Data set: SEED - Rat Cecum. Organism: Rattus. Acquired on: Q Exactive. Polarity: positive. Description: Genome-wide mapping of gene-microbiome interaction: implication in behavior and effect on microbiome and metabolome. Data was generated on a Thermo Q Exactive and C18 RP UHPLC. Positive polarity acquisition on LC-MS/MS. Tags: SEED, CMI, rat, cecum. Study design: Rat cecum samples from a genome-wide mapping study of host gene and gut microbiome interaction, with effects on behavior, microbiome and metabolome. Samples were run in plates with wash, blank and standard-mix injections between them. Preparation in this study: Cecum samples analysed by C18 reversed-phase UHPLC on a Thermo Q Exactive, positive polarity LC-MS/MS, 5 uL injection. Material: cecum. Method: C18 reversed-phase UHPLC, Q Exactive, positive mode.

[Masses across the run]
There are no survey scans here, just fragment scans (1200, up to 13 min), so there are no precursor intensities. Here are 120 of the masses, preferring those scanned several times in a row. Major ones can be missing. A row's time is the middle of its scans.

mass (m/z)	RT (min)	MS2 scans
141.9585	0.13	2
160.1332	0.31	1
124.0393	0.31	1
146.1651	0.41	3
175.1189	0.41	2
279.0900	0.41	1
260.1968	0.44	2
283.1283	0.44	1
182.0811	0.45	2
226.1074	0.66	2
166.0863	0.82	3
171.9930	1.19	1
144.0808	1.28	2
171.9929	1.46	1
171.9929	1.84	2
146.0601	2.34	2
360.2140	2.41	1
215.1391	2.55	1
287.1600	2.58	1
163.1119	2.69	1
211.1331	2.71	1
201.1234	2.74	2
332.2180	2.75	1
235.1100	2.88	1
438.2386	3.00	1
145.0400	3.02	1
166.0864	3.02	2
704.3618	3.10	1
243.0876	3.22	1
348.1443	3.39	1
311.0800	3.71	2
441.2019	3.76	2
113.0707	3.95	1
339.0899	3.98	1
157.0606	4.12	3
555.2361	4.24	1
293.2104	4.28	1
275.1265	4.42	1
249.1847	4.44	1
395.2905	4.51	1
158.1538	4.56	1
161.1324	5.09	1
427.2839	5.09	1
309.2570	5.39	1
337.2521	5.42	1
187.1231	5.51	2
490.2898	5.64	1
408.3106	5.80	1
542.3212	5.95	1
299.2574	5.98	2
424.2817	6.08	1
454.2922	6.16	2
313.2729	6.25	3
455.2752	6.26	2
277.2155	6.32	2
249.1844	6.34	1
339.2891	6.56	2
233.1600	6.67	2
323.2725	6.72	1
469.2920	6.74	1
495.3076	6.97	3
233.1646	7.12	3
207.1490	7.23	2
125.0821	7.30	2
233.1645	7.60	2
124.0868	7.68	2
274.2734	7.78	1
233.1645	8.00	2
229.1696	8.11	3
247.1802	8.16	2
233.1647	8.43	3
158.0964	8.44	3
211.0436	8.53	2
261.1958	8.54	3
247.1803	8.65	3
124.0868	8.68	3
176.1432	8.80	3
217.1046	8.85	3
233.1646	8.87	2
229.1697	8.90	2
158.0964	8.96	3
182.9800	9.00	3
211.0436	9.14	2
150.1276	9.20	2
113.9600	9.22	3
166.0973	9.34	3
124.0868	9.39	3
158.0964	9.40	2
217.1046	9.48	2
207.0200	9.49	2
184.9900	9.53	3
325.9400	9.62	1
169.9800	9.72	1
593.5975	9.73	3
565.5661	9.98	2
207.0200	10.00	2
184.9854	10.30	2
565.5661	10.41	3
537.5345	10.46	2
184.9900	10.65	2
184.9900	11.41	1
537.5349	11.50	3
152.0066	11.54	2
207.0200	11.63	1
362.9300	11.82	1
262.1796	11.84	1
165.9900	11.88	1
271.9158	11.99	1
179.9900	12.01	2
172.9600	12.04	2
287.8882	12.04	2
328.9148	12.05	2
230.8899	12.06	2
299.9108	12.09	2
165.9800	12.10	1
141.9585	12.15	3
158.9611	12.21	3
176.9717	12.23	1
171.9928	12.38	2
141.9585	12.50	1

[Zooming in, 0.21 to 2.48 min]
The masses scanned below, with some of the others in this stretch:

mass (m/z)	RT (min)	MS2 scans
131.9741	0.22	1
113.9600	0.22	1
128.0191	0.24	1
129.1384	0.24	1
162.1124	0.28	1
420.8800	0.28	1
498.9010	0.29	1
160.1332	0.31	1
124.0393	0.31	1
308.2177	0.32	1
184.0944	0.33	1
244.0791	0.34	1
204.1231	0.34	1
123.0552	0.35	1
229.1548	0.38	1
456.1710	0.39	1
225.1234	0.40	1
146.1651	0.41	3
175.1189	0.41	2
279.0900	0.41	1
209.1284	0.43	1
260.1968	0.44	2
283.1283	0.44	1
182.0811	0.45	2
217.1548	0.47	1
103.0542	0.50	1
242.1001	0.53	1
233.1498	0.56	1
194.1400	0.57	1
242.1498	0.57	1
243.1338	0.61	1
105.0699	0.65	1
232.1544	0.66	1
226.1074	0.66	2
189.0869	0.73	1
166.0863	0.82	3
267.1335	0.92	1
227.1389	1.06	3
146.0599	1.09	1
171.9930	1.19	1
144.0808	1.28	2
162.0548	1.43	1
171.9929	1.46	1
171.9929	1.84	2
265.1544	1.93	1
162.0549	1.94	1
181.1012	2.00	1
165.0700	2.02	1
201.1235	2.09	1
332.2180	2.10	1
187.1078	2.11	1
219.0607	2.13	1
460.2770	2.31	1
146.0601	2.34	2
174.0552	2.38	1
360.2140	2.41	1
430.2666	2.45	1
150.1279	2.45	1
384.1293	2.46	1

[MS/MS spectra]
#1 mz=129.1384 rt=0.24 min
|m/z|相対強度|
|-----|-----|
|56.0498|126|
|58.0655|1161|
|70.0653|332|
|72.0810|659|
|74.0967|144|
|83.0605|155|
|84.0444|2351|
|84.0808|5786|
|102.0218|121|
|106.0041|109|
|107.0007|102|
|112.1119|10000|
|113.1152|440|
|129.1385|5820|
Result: Composition C7H17N2+; not identified further.
Peak formulas, by exact mass: 129.1385 C7H17N2+ precursor | 112.1119 C7H14N+ | 84.0808 C5H10N+ | 72.0810 C4H10N+ | 58.0655 C3H8N+

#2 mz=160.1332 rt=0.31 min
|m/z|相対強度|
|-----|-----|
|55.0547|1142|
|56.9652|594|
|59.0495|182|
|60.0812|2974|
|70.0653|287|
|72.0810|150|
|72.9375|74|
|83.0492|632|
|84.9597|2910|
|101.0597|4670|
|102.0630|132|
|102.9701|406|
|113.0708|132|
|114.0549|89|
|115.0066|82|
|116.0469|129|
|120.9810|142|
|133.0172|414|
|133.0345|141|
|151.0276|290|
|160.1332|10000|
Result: Composition C8H18NO2+; not identified further.
Peak formulas, by exact mass: 160.1332 C8H18NO2+ precursor | 101.0597 C5H9O2+ | 83.0492 C5H7O+ | 70.0653 C4H8N+ | 60.0812 C3H10N+ | 55.0547 C4H7+

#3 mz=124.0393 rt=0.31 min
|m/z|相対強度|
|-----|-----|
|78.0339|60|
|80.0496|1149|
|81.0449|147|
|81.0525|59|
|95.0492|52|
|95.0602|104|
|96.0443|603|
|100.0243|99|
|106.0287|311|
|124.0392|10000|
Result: Composition C6H6NO2+; not identified further. Class: Pyridines and derivatives.
Peak formulas, by exact mass: 124.0392 C6H6NO2+ precursor | 106.0287 C6H4NO+ | 96.0443 C5H6NO+ | 80.0496 C5H6N+ | 78.0339 C5H4N+

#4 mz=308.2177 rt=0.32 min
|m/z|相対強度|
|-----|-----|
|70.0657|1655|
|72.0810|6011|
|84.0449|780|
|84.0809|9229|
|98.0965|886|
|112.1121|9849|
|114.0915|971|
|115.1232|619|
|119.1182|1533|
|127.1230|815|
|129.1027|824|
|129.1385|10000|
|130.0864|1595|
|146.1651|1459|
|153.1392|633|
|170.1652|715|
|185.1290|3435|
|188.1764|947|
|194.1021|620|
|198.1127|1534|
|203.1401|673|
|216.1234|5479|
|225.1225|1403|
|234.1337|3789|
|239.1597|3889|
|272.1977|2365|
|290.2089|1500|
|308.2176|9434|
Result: C13H30N3O5+; most likely C13H29N3O5 as [M+H]+. No structure assigned. Class: Organooxygen compounds.
Peak formulas, by exact mass: 308.2176 C13H30N3O5+ precursor | 272.1977 C13H26N3O3+ | 239.1597 C9H23N2O5+ | 234.1337 C10H20NO5+ | 216.1234 C10H18NO4+ | 198.1127 C10H16NO3+ | 194.1021 C7H16NO5+ | 188.1764 C9H22N3O+ | 170.1652 C9H20N3+ | 153.1392 C9H17N2+ | 146.1651 C7H20N3+ | 130.0864 C6H12NO2+ | 129.1385 C7H17N2+ | 129.1027 C6H13N2O+ | 127.1230 C7H15N2+ | 119.1182 C5H15N2O+ | 115.1232 C6H15N2+ | 114.0915 C6H12NO+ | 112.1121 C7H14N+ | 98.0965 C6H12N+ | 84.0809 C5H10N+ | 84.0449 C4H6NO+ | 72.0810 C4H10N+ | 70.0657 C4H8N+

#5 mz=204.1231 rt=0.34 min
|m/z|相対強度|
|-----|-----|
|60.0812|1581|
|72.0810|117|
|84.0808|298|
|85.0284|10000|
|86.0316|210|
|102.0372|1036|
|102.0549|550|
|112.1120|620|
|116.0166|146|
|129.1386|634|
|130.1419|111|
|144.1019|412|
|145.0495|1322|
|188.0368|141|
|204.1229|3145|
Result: Acetylcarnitine, C9H18NO4, [M]+, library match (level 2). SMILES CC(=O)OC(CC(=O)O)C[N+](C)(C)C. (Lipids and lipid-like molecules > Fatty Acyls).
Peak formulas, by exact mass: 204.1229 C9H18NO4+ precursor | 145.0495 C6H9O4+ from *CC(CC(=O)O)OC(C)=O | 144.1019 C7H14NO2+ | 85.0284 C4H5O2+ acylcarnitine marker | 60.0812 C3H10N+ protonated trimethylamine

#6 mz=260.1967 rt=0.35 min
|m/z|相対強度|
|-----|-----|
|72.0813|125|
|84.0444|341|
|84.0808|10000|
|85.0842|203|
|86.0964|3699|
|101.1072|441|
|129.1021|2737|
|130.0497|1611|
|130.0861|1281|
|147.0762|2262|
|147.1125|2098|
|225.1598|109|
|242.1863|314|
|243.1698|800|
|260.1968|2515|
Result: H-Lys-Leu-OH, CC(C)CC(NC(=O)C(N)CCCCN)C(=O)O or a close isomer (C12H25N3O3, [M+H]+). Class: Carboxylic acids and derivatives.
Ranked candidates for C12H25N3O3 [M+H]+: 0.45 H-Lys-Leu-OH, CC(C)CC(NC(=O)C(N)CCCCN)C(=O)O | 0.04 Lysyl-Isoleucine, CCC(C)C(NC(=O)C(N)CCCCN)C(=O)O | 0.51 something else
Peak formulas, by exact mass: 260.1968 C12H26N3O3+ precursor | 243.1698 C12H23N2O3+ | 147.1125 C6H15N2O2+ | 147.0762 C5H11N2O3+ | 130.0861 C6H12NO2+ | 130.0497 C5H8NO3+ | 129.1021 C6H13N2O+ | 101.1072 C5H13N2+ | 86.0964 C5H12N+ | 84.0808 C5H10N+

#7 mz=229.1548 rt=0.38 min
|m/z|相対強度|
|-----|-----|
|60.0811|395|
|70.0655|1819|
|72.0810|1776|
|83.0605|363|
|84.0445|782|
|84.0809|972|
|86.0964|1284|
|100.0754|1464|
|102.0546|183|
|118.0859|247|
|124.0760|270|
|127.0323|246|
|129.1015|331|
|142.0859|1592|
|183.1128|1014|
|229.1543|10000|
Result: Composition C11H21N2O3+; not identified further. Class: Carboxylic acids and derivatives.
Peak formulas, by exact mass: 229.1543 C11H21N2O3+ precursor | 183.1128 C9H15N2O2+ | 142.0859 C7H12NO2+ | 129.1015 C6H13N2O+ | 124.0760 C7H10NO+ | 118.0859 C5H12NO2+ | 102.0546 C4H8NO2+ | 100.0754 C5H10NO+ | 86.0964 C5H12N+ | 84.0809 C5H10N+ | 84.0445 C4H6NO+ | 83.0605 C4H7N2+ | 72.0810 C4H10N+ | 70.0655 C4H8N+ | 60.0811 C3H10N+

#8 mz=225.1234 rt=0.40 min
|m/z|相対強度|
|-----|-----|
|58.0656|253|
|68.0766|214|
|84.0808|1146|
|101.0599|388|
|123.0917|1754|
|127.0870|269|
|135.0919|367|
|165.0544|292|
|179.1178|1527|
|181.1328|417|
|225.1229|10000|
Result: Composition C11H17N2O3+; not identified further.
Ranked candidates for C11H16N2O3 [M+H]+: 0.12 2-(piperidine-2-carbonylamino)pent-4-ynoic acid, C#CCC(NC(=O)C1CCCCN1)C(=O)O | 0.88 something else
Peak formulas, by exact mass: 225.1229 C11H17N2O3+ precursor | 181.1328 C10H17N2O+ | 179.1178 C10H15N2O+ | 165.0544 C9H9O3+ | 135.0919 C8H11N2+ | 127.0870 C6H11N2O+ | 123.0917 C7H11N2+ | 101.0599 C5H9O2+ | 84.0808 C5H10N+ | 58.0656 C3H8N+

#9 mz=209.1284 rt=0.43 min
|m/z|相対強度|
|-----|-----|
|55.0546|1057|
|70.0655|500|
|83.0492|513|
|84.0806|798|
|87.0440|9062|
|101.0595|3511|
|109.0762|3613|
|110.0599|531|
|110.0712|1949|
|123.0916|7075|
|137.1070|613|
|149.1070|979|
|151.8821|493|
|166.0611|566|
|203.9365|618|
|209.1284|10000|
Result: Composition C11H17N2O2+; not identified further.
Peak formulas, by exact mass: 209.1284 C11H17N2O2+ precursor | 149.1070 C9H13N2+ | 137.1070 C8H13N2+ | 123.0916 C7H11N2+ | 110.0599 C6H8NO+ | 109.0762 C6H9N2+ | 101.0595 C5H9O2+ | 87.0440 C4H7O2+ | 84.0806 C5H10N+ | 83.0492 C5H7O+ | 70.0655 C4H8N+ | 55.0546 C4H7+

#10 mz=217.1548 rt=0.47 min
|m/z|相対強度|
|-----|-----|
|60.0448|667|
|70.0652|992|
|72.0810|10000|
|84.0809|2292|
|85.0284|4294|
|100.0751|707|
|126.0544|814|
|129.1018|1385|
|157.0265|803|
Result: C10H21N2O3+; most likely C10H20N2O3 as [M+H]+. No structure assigned. Class: Carboxylic acids and derivatives.
Ranked candidates for C10H20N2O3 [M+H]+: 0.18 Valylvaline, CC(C)C(N)C(=O)NC(C(=O)O)C(C)C | 0.04 2-(2-aminopentanoylamino)-3-methylbutanoic acid, CCCC(N)C(=O)NC(C(=O)O)C(C)C | 0.78 something else
Peak formulas, by exact mass: 129.1018 C6H13N2O+ | 100.0751 C5H10NO+ | 85.0284 C4H5O2+ | 84.0809 C5H10N+ | 72.0810 C4H10N+ | 70.0652 C4H8N+ | 60.0448 C2H6NO+

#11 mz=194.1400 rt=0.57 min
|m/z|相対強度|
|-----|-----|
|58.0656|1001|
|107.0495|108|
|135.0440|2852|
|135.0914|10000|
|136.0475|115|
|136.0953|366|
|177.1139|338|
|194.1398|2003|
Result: C9H16N5+; most likely C9H15N5 as [M+H]+. No structure assigned.
Peak formulas, by exact mass: 194.1398 C9H16N5+ precursor | 135.0914 C8H11N2+ | 58.0656 C3H8N+

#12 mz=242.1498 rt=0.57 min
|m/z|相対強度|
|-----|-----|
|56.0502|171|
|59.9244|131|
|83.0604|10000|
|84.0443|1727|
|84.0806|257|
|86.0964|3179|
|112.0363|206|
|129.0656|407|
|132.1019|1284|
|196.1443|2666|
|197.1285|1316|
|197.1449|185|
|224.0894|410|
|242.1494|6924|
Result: Composition C11H20N3O3+; not identified further. Class: Carboxylic acids and derivatives.
Ranked candidates: 0.08 Gln-Leu, CC(C)CC(NC(=O)C(N)CCC(N)=O)C(=O)O as [M+H-H2O]+ | 0.06 CC(C)CC1NC(=O)C(CCC(N)=O)NC1=O as [M+H]+ | 0.03 Gln-Ile, CCC(C)C(NC(=O)C(N)CCC(N)=O)C(=O)O as [M+H-H2O]+ | 0.83 something else
Peak formulas, by exact mass: 242.1494 C11H20N3O3+ precursor | 197.1285 C10H17N2O2+ | 196.1443 C10H18N3O+ | 132.1019 C6H14NO2+ | 129.0656 C5H9N2O2+ | 86.0964 C5H12N+ | 84.0443 C4H6NO+ | 83.0604 C4H7N2+

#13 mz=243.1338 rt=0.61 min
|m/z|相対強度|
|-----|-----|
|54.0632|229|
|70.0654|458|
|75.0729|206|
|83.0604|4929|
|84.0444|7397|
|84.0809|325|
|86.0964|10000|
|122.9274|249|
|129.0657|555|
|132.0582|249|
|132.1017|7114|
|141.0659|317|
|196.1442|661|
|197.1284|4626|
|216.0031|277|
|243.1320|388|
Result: Composition C11H19N2O4+; not identified further. Class: Carboxylic acids and derivatives.
Peak formulas, by exact mass: 243.1320 C11H19N2O4+ precursor | 197.1284 C10H17N2O2+ | 132.1017 C6H14NO2+ | 129.0657 C5H9N2O2+ | 86.0964 C5H12N+ | 84.0444 C4H6NO+ | 83.0604 C4H7N2+ | 70.0654 C4H8N+

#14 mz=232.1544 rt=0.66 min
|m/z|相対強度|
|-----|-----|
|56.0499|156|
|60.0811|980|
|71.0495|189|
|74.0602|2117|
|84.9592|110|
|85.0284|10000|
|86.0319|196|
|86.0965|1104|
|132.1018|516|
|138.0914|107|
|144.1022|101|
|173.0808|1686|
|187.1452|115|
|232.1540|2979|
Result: CAR 4:0, C11H22NO4, [M]+ (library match). Belongs to acylcarnitine.
Peak formulas, by exact mass: 232.1540 C11H22NO4+ precursor | 173.0808 C8H13O4+ | 144.1022 C7H14NO2+ | 85.0284 C4H5O2+ | 71.0495 C4H7O+ | 60.0811 C3H10N+

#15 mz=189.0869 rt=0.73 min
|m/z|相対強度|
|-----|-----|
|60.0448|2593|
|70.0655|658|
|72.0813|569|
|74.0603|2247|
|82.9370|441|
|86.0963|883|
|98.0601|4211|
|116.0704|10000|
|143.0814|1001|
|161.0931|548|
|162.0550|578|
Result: Composition C7H13N2O4+; not identified further.
Peak formulas, by exact mass: 143.0814 C6H11N2O2+ | 116.0704 C5H10NO2+ | 98.0601 C5H8NO+ | 86.0963 C5H12N+ | 74.0603 C3H8NO+ | 72.0813 C4H10N+ | 70.0655 C4H8N+ | 60.0448 C2H6NO+

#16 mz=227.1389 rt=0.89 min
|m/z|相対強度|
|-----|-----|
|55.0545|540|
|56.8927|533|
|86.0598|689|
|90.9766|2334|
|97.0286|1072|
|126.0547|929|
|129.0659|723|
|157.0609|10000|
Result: C11H19N2O3+; most likely C11H18N2O3 as [M+H]+. No structure assigned. Class: Azolidines.
Peak formulas, by exact mass: 157.0609 C6H9N2O3+ | 129.0659 C5H9N2O2+ | 126.0547 C6H8NO2+ | 97.0286 C5H5O2+ | 86.0598 C4H8NO+ | 55.0545 C4H7+

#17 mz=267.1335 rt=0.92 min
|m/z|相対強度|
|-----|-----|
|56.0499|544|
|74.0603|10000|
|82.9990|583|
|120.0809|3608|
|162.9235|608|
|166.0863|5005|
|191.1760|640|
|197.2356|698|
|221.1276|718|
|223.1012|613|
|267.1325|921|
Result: H-Thr-Phe-OH, C13H18N2O4, [M+H]+, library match (level 2). SMILES CC(O)C(N)C(=O)NC(Cc1ccccc1)C(=O)O. Class: Organic acids and derivatives > Carboxylic acids and derivatives.
Peak formulas, by exact mass: 267.1325 C13H19N2O4+ precursor | 221.1276 C12H17N2O2+ | 166.0863 C9H12NO2+ from *NC(Cc1ccccc1)C(=O)O | 120.0809 C8H10N+ phenylalanine immonium | 74.0603 C3H8NO+ | 56.0499 C3H6N+

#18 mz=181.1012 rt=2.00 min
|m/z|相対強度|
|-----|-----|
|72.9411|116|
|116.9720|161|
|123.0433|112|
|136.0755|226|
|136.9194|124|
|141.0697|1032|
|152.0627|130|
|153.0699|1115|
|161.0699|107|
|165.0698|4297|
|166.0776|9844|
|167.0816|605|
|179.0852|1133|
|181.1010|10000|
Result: Composition C14H13+; not identified further.
Peak formulas, by exact mass: 181.1010 C14H13+ precursor | 166.0776 C13H10+• | 165.0698 C13H9+ | 153.0699 C12H9+ | 141.0697 C11H9+

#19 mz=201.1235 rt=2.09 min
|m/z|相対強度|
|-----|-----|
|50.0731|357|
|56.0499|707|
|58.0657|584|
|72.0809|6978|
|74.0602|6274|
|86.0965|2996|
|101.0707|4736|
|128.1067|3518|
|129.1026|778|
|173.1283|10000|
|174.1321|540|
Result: Composition C9H17N2O3+; not identified further. Class: Carboxylic acids and derivatives.
Peak formulas, by exact mass: 173.1283 C8H17N2O2+ | 129.1026 C6H13N2O+ | 128.1067 C7H14NO+ | 101.0707 C4H9N2O+ | 86.0965 C5H12N+ | 74.0602 C3H8NO+ | 72.0809 C4H10N+ | 58.0657 C3H8N+ | 56.0499 C3H6N+

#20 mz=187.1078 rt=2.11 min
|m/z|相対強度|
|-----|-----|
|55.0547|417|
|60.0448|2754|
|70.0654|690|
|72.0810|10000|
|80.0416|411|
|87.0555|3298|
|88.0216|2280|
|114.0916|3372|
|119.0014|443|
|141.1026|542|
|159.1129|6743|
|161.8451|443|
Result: Composition C8H15N2O3+; not identified further. Class: Carboxylic acids and derivatives.
Ranked candidates for C8H14N2O3 [M+H]+: 0.33 3-(hydroxymethyl)-6-propan-2-ylpiperazine-2,5-dione, CC(C)C1NC(=O)C(CO)NC1=O | 0.67 something else
Peak formulas, by exact mass: 159.1129 C7H15N2O2+ | 141.1026 C7H13N2O+ | 114.0916 C6H12NO+ | 87.0555 C3H7N2O+ | 72.0810 C4H10N+ | 70.0654 C4H8N+ | 60.0448 C2H6NO+ | 55.0547 C4H7+

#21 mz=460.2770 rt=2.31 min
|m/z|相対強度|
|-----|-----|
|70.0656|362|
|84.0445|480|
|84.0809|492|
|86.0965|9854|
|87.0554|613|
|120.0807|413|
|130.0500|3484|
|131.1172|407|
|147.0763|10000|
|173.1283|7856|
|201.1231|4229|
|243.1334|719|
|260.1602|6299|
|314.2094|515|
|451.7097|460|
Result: C20H38N5O7+; most likely C20H37N5O7 as [M+H]+. No structure assigned.
Peak formulas, by exact mass: 260.1602 C11H22N3O4+ | 243.1334 C11H19N2O4+ | 201.1231 C9H17N2O3+ | 173.1283 C8H17N2O2+ | 147.0763 C5H11N2O3+ | 131.1172 C6H15N2O+ | 130.0500 C5H8NO3+ | 120.0807 C8H10N+ | 87.0554 C3H7N2O+ | 86.0965 C5H12N+ | 84.0809 C5H10N+ | 84.0445 C4H6NO+

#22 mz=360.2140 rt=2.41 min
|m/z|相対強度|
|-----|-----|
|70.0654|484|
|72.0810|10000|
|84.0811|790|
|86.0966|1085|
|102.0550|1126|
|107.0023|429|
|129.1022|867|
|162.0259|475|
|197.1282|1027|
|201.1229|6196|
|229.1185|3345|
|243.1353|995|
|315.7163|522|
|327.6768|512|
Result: C16H30N3O6+; most likely C16H29N3O6 as [M+H]+. No structure assigned.
Peak formulas, by exact mass: 229.1185 C10H17N2O4+ | 201.1229 C9H17N2O3+ | 197.1282 C10H17N2O2+ | 129.1022 C6H13N2O+ | 102.0550 C4H8NO2+ | 86.0966 C5H12N+ | 84.0811 C5H10N+ | 72.0810 C4H10N+ | 70.0654 C4H8N+

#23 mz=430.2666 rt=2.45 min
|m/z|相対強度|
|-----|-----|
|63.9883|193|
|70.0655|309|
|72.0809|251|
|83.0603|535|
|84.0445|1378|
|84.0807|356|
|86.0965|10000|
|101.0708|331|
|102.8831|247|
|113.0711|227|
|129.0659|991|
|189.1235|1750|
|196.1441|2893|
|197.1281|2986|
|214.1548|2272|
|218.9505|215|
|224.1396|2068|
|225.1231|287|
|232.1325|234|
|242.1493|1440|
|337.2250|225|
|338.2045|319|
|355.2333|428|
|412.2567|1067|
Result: C19H36N5O6+; most likely C19H35N5O6 as [M+H]+. No structure assigned. Class: Polypeptides.
Ranked candidates for C19H35N5O6 [M+H]+: 0.17 CC(C)CC(NC(=O)C(N)CCC(N)=O)C(=O)NC(CC(C)C)C(=O)NCC(=O)O | 0.83 something else
Peak formulas, by exact mass: 412.2567 C19H34N5O5+ | 355.2333 C17H31N4O4+ | 242.1493 C11H20N3O3+ | 224.1396 C11H18N3O2+ | 214.1548 C10H20N3O2+ | 197.1281 C10H17N2O2+ | 196.1441 C10H18N3O+ | 189.1235 C8H17N2O3+ | 129.0659 C5H9N2O2+ | 86.0965 C5H12N+ | 84.0445 C4H6NO+ | 83.0603 C4H7N2+

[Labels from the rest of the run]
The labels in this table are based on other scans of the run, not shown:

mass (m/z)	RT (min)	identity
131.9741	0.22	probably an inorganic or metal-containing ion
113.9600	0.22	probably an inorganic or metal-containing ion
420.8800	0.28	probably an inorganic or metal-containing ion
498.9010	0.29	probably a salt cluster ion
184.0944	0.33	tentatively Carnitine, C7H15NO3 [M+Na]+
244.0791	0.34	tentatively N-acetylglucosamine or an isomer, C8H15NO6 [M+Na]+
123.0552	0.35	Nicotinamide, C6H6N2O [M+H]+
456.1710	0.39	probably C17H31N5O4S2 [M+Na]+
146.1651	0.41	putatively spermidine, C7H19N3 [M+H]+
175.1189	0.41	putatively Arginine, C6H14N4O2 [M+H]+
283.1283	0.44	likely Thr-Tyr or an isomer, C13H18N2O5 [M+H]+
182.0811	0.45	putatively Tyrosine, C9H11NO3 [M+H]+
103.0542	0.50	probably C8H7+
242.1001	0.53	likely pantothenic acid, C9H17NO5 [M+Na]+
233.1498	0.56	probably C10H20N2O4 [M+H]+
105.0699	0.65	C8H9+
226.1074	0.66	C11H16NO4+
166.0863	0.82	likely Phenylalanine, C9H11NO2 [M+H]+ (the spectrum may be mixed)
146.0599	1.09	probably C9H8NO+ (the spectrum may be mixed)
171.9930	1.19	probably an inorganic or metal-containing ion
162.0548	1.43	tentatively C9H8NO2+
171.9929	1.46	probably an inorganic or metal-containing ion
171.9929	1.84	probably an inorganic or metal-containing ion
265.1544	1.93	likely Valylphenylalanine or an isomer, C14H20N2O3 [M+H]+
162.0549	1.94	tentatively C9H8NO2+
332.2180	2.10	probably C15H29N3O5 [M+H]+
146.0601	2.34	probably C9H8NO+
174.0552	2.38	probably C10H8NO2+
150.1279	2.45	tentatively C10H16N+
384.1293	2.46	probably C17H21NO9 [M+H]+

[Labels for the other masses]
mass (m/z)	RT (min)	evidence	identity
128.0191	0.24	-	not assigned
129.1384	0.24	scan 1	C7H17N2+
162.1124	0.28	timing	probably [M+H]+ of the molecule that gives 184.0944 (tentatively Carnitine)
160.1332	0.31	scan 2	C8H18NO2+
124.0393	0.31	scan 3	C6H6NO2+
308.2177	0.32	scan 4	probably C13H29N3O5 [M+H]+
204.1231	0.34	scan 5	putatively Acetylcarnitine, C9H18NO4 [M]+
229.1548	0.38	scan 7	C11H21N2O3+
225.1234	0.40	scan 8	C11H17N2O3+
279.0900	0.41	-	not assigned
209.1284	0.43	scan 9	C11H17N2O2+
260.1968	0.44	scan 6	H-Lys-Leu-OH or an isomer, C12H25N3O3 [M+H]+
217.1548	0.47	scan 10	probably C10H20N2O3 [M+H]+
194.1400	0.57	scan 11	probably C9H15N5 [M+H]+
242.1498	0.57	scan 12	C11H20N3O3+
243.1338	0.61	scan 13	C11H19N2O4+
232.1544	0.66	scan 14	putatively CAR 4:0, C11H22NO4 [M]+
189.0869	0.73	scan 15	C7H13N2O4+
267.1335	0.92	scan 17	putatively H-Thr-Phe-OH, C13H18N2O4 [M+H]+
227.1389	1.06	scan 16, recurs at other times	probably C11H18N2O3 [M+H]+ (perhaps background, or a peak's tail)
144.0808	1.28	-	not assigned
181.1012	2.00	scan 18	C14H13+
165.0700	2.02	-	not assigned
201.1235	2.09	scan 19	C9H17N2O3+
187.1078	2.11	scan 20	C8H15N2O3+
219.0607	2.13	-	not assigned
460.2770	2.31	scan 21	probably C20H37N5O7 [M+H]+
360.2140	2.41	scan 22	probably C16H29N3O6 [M+H]+
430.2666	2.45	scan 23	probably C19H35N5O6 [M+H]+

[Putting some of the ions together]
- At 0.33 min, 2 masses probably come from one molecule, tentatively Carnitine (C7H15NO3): 184.0944 [M+Na]+ and 162.1124 [M+H]+.